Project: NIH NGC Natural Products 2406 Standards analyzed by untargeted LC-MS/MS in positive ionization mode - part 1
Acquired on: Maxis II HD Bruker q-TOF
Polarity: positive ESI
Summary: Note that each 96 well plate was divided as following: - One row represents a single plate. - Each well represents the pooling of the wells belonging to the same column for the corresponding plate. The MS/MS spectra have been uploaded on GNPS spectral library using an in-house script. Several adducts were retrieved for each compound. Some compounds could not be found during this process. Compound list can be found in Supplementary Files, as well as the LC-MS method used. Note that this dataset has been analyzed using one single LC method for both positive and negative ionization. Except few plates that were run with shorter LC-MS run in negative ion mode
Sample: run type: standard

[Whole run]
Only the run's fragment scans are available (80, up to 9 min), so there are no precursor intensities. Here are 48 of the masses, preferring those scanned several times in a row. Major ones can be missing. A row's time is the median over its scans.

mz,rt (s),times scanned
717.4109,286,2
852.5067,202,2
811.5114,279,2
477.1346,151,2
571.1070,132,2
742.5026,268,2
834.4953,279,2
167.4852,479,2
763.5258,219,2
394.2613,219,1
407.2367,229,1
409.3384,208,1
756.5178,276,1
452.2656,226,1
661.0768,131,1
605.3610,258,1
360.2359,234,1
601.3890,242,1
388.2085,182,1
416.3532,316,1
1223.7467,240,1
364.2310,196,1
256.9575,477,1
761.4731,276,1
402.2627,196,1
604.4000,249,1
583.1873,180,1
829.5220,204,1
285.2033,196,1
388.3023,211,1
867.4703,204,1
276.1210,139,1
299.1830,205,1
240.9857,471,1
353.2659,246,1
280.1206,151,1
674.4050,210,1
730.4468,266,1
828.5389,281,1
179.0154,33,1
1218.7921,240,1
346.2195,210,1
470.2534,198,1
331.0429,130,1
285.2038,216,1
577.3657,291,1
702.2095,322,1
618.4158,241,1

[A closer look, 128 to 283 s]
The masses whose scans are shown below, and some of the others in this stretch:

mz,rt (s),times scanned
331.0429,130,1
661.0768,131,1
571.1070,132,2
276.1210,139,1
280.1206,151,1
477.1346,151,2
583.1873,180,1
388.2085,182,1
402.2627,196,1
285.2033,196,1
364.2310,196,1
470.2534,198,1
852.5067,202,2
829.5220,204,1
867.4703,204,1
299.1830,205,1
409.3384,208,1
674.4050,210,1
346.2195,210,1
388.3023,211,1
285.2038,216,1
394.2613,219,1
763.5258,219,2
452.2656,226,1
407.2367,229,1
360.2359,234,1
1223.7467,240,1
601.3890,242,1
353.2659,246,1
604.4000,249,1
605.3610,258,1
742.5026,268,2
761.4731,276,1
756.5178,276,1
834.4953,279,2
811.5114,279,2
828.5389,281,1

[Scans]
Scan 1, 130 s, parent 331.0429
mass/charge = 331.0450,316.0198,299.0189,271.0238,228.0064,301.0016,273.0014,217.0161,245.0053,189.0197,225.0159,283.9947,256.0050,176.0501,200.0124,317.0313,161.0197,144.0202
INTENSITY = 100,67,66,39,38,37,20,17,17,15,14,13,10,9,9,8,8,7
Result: Likely formula C16H10O8 ([M+H]+, ion C16H11O8+). Estimated probability 0.94.
Peaks:
- 331.0450: C16H11O8+ precursor
- 317.0313: C15H9O8+ (CH2 lost)

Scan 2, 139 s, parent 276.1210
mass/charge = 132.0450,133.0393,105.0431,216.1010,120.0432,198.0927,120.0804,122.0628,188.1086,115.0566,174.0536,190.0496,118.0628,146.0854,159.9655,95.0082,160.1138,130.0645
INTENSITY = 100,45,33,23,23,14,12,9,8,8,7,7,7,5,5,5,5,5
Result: Likely Obscurolide A2, CC(O)C=CC1OC(=O)CC1Nc1ccc(C=O)cc1 (C15H17NO4, [M+H]+). Estimated probability 0.81.
Peaks:
- 216.1010: C13H14NO2+ (C2H4O2 lost)
- 198.0927: C13H12NO+ (C2H6O3 lost)
- 190.0496: C10H8NO3+ (C5H10O lost)
- 188.1086: C12H14NO+ (C3H4O3 lost)
- 174.0536: C10H8NO2+
- 160.1138: C11H14N+
- 132.0450: C8H6NO+
- 130.0645: C9H8N+
- 120.0804: C8H10N+
- 120.0432: C7H6NO+ from *Nc1ccc(C=O)cc1
Ranked candidates for C15H17NO4 [M+H]+:
- Obscurolide A2, CC(O)C=CC1OC(=O)CC1Nc1ccc(C=O)cc1 0.81
- not listed 0.19

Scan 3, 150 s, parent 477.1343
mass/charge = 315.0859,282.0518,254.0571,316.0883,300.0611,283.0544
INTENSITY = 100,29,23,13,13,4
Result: [M+H]+ of C23H24O11: linaroside, COc1ccc(-c2cc(=O)c3c(O)c(OC)c(OC4OC(CO)C(O)C(O)C4O)cc3o2)cc1, or an isomer much like it. Estimated probability 0.99.
Peaks:
- 315.0859: C17H15O6+

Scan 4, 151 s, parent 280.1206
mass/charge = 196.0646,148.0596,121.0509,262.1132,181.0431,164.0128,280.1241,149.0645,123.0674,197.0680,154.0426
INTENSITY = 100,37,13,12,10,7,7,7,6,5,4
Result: Likely formula C12H17N5OS ([M+H]+, ion C12H18N5OS+). Estimated probability 0.96. Class: Imidazopyrimidines.
Peaks:
- 280.1241: C12H18N5OS+ precursor
- 262.1132: C12H16N5S+ (H2O lost)
- 196.0646: C7H10N5S+ (C5H8O lost)
- 181.0431: C8H9N2OS+ (C4H9N3 lost)
- 154.0426: C6H8N3S+
- 123.0674: C5H7N4+
- 121.0509: C5H5N4+

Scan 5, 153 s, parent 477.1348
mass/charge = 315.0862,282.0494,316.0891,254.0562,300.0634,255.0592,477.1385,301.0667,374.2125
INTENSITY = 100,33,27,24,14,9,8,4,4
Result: [M+H]+ of C23H24O11: linaroside, COc1ccc(-c2cc(=O)c3c(O)c(OC)c(OC4OC(CO)C(O)C(O)C4O)cc3o2)cc1, or an isomer much like it. Estimated probability 0.96. Class: Flavonoids.
Peaks:
- 477.1385: C23H25O11+ precursor
- 315.0862: C17H15O6+

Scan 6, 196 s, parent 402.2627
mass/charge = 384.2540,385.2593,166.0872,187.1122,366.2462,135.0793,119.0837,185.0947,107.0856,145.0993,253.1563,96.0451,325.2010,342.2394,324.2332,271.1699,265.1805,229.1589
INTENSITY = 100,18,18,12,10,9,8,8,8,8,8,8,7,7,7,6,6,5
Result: Likely formula C24H35NO4 ([M+H]+, ion C24H36NO4+). Estimated probability 0.82.
Peaks:
- 384.2540: C24H34NO3+ (H2O lost)
- 366.2462: C24H32NO2+ (2 H2O lost)
- 342.2394: C22H32NO2+ (C2H4O2 lost)
- 324.2332: C22H30NO+ (C2H6O3 lost)
- 271.1699: C18H23O2+
- 265.1805: C16H25O3+
- 253.1563: C18H21O+
- 229.1589: C16H21O+
- 187.1122: C13H15O+
- 185.0947: C13H13O+
- 166.0872: C9H12NO2+
- 145.0993: C11H13+
- 135.0793: C9H11O+
- 119.0837: C9H11+
- 107.0856: C8H11+
- 96.0451: C5H6NO+
Ranked candidates for C24H35NO4 [M+H]+:
- Aspochalasin M, CC1=CC2C=C(C)C(C)C3C(CC(C)C)NC(=O)C23C(=O)CCC(O)C(=O)CC1 0.41
- Aspergillin PZ, CC1=CC2C3C(CC(=O)C24C(=O)NC(CC(C)C)C4C1C)C1OC3(C)CCC1O 0.05
- Aspochalasin S, CC1=CC2C=C(C)C(C)C3C(CC(C)C)NC(=O)C23C(=O)CC(O)C(=O)CCC1 0.03
- not listed 0.51

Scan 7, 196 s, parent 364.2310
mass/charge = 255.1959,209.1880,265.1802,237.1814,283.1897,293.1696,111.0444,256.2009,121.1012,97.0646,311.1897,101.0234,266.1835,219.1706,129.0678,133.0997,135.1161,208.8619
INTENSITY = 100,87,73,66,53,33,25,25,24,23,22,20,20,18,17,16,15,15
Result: [M+NH4]+ of C17H30O7: 3-Hydroxytetradecane-1,3,4-tricarboxylate, CCCCCCCCCCC(C(=O)O)C(O)(CCC(=O)O)C(=O)O, or an isomer much like it. Estimated probability 1.00. Class: Carboxylic acids and derivatives.
Peaks:
- 283.1897: C16H27O4+
- 265.1802: C16H25O3+
- 255.1959: C15H27O3+
- 209.1880: C14H25O+
- 135.1161: C10H15+
- 133.0997: C10H13+
- 121.1012: C9H13+
- 111.0444: C6H7O2+
- 101.0234: C4H5O3+
- 97.0646: C6H9O+

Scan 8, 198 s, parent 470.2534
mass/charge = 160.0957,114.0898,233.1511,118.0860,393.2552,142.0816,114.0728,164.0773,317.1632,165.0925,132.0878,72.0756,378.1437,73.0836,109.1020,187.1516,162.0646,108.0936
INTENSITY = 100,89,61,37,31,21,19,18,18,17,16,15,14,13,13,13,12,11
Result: Tentative composition C25H37NNaO6+. This ion alone may not settle the call. Estimated probability 0.83.
Peaks:
- 165.0925: C10H13O2+
- 160.0957: C7H14NO3+
- 118.0860: C5H12NO2+
- 114.0898: C6H12NO+
- 109.1020: C8H13+

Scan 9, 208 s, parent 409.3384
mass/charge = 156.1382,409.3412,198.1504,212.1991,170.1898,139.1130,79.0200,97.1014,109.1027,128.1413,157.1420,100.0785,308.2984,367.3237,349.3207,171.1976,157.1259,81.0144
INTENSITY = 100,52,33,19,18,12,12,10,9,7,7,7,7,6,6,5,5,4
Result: Tentative composition C24H45N2O3+. Estimated probability 0.84.
Peaks:
- 409.3412: C24H45N2O3+ precursor
- 367.3237: C23H43O3+ (CH2N2 lost)
- 349.3207: C22H41N2O+ (C2H4O2 lost)
- 308.2984: C20H38NO+
- 212.1991: C13H26NO+
- 198.1504: C11H20NO2+
- 170.1898: C11H24N+
- 156.1382: C9H18NO+
- 139.1130: C9H15O+
- 109.1027: C8H13+
- 97.1014: C7H13+

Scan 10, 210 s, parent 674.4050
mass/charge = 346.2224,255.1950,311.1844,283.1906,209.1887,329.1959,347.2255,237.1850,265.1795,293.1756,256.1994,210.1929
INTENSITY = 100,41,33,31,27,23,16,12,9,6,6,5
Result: [2M+NH4]+ of C17H28O6; probably CCCCCCCCCCC(C(=O)O)C1(C(=O)O)CCC(=O)O1 or a near isomer. This ion alone may not settle the call. Estimated probability 0.73.
Peaks:
- 346.2224: C17H32NO6+
- 329.1959: C17H29O6+
- 311.1844: C17H27O5+
- 293.1756: C17H25O4+
- 283.1906: C16H27O4+
- 265.1795: C16H25O3+
- 255.1950: C15H27O3+
- 237.1850: C15H25O2+
- 209.1887: C14H25O+

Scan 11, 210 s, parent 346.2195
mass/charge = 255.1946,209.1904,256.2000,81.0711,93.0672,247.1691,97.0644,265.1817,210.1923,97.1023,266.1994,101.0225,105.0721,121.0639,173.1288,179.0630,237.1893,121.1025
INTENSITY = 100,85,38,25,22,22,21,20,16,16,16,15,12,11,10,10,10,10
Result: Elutes with scan 10, and together they fit one molecule, C17H28O6, as [2M+NH4]+ there and [M+NH4]+ here. Tentatively CCCCCCCCCCC(C(=O)O)C1(C(=O)O)CCC(=O)O1 or a related isomer (C17H28O6, [M+NH4]+). Estimated probability 0.58. Class: Carboxylic acids and derivatives.
Peaks:
- 266.1994: C12H28NO5+ (C5H4O lost)
- 265.1817: C16H25O3+
- 255.1946: C15H27O3+ (C2H5NO3 lost)
- 247.1691: C16H23O2+
- 209.1904: C14H25O+
- 121.1025: C9H13+
- 121.0639: C8H9O+
- 101.0225: C4H5O3+
- 97.1023: C7H13+
- 97.0644: C6H9O+
- 81.0711: C6H9+

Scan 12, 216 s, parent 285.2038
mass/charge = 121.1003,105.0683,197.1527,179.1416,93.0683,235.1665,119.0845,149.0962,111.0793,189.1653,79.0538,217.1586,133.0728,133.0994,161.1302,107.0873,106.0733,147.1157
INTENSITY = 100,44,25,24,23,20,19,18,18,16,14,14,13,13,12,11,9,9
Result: Likely formula C16H28O4 ([M+H]+, ion C16H29O4+). Estimated probability 0.80.
Peaks:
- 217.1586: C15H21O+
- 197.1527: C12H21O2+ (C4H8O2 lost)
- 189.1653: C14H21+
- 179.1416: C12H19O+
- 149.0962: C10H13O+
- 147.1157: C11H15+
- 133.0994: C10H13+
- 121.1003: C9H13+
- 119.0845: C9H11+
- 111.0793: C7H11O+
- 107.0873: C8H11+
- 105.0683: C8H9+
- 93.0683: C7H9+
- 79.0538: C6H7+
Ranked candidates:
- 10-Hexyl-11,12-dioxatricyclo[7.2.1.01,6]dodecane-2,3-diol, CCCCCCC1OC23OC1CCC2CCC(O)C3O as [M+H]+ 0.30
- COC(=O)C(C)C1OC2(CCC(C)CO2)C(C)CC1C as [M+H]+ 0.10
- CCC(=O)C(C)C1OC(C(C)C(=O)OC)C(C)CC1C as [M+H]+ (in silico) 0.07
- COC(=O)C(C)C(O)C(C)C1OC(C(C)CO)CCC1C as [M+H-H2O]+ 0.04
- not listed 0.49

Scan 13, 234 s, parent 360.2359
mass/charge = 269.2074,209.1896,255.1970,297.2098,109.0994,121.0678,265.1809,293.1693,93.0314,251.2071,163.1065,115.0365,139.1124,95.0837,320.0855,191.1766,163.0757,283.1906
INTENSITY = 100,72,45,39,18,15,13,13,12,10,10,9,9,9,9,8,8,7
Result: Likely formula C18H30O6 ([M+NH4]+, ion C18H34NO6+). Much of the strong signal is not assigned to this ion.

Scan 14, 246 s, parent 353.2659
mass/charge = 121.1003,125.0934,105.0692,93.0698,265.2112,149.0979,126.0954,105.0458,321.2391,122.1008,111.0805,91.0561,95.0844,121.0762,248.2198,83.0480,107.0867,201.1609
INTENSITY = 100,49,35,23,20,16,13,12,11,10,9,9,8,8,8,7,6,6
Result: Tentative composition C21H37O4+. Estimated probability 0.56.
Peaks:
- 321.2391: C20H33O3+ (CH4O lost)
- 149.0979: C10H13O+
- 121.1003: C9H13+
- 111.0805: C7H11O+
- 107.0867: C8H11+
- 105.0692: C8H9+
- 95.0844: C7H11+
- 93.0698: C7H9+
- 91.0561: C7H7+
- 83.0480: C5H7O+

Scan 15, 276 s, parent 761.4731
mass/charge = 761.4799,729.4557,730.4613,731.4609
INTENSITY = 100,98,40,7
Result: Tentative composition C41H70NaO11+. Estimated probability 0.88.
Peaks:
- 761.4799: C41H70NaO11+ precursor
- 729.4557: C40H66NaO10+ (CH4O lost)

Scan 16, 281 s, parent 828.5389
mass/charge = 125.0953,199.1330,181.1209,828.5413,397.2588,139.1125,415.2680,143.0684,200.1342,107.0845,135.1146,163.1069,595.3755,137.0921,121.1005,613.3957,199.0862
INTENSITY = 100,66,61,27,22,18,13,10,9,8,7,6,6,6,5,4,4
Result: Likely formula C44H74O13 ([M+NH4]+, ion C44H78NO13+). Estimated probability 0.93.
Peaks:
- 828.5413: C44H78NO13+ precursor
- 613.3957: C33H57O10+
- 595.3755: C29H55O12+
- 397.2588: C22H37O6+
- 199.1330: C11H19O3+
- 181.1209: C11H17O2+
- 139.1125: C9H15O+
- 125.0953: C8H13O+
- 121.1005: C9H13+
- 107.0845: C8H11+

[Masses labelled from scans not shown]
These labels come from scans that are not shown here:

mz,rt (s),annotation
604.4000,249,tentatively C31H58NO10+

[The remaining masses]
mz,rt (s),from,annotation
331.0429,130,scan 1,probably C16H10O8 [M+H]+
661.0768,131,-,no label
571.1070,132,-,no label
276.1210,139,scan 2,"likely Obscurolide A2, C15H17NO4 [M+H]+"
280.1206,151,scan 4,probably C12H17N5OS [M+H]+
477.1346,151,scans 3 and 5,"linaroside or an isomer, C23H24O11 [M+H]+"
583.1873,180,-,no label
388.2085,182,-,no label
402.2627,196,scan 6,probably C24H35NO4 [M+H]+
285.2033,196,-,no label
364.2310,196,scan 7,"3-Hydroxytetradecane-1,3,4-tricarboxylate or an isomer, C17H30O7 [M+NH4]+"
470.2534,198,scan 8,tentatively C25H37NNaO6+
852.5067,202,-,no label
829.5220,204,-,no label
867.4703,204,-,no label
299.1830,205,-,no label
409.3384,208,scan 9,tentatively C24H45N2O3+
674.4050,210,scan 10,"likely CCCCCCCCCCC(C(=O)O)C1(C(=O)O)CCC(=O)O1 or an isomer, C17H28O6 [2M+NH4]+"
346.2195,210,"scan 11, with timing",probably [M+NH4]+ of the molecule that gives 674.4050 (likely CCCCCCCCCCC(C(=O)O)C1(C(=O)O)CCC(=O)O1 or an isomer)
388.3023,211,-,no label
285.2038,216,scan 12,probably C16H28O4 [M+H]+
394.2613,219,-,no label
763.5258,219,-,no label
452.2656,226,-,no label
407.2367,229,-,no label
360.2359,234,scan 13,probably C18H30O6 [M+NH4]+ (the spectrum may be mixed)
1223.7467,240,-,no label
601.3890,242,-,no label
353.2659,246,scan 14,tentatively C21H37O4+
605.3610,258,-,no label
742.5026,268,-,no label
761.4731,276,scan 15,tentatively C41H70NaO11+
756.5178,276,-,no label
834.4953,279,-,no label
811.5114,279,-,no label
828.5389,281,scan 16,probably C44H74O13 [M+NH4]+

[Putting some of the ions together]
- At 210 s, 2 masses probably come from one molecule, likely CCCCCCCCCCC(C(=O)O)C1(C(=O)O)CCC(=O)O1 or an isomer (C17H28O6): 674.4050 [2M+NH4]+ and 346.2195 [M+NH4]+.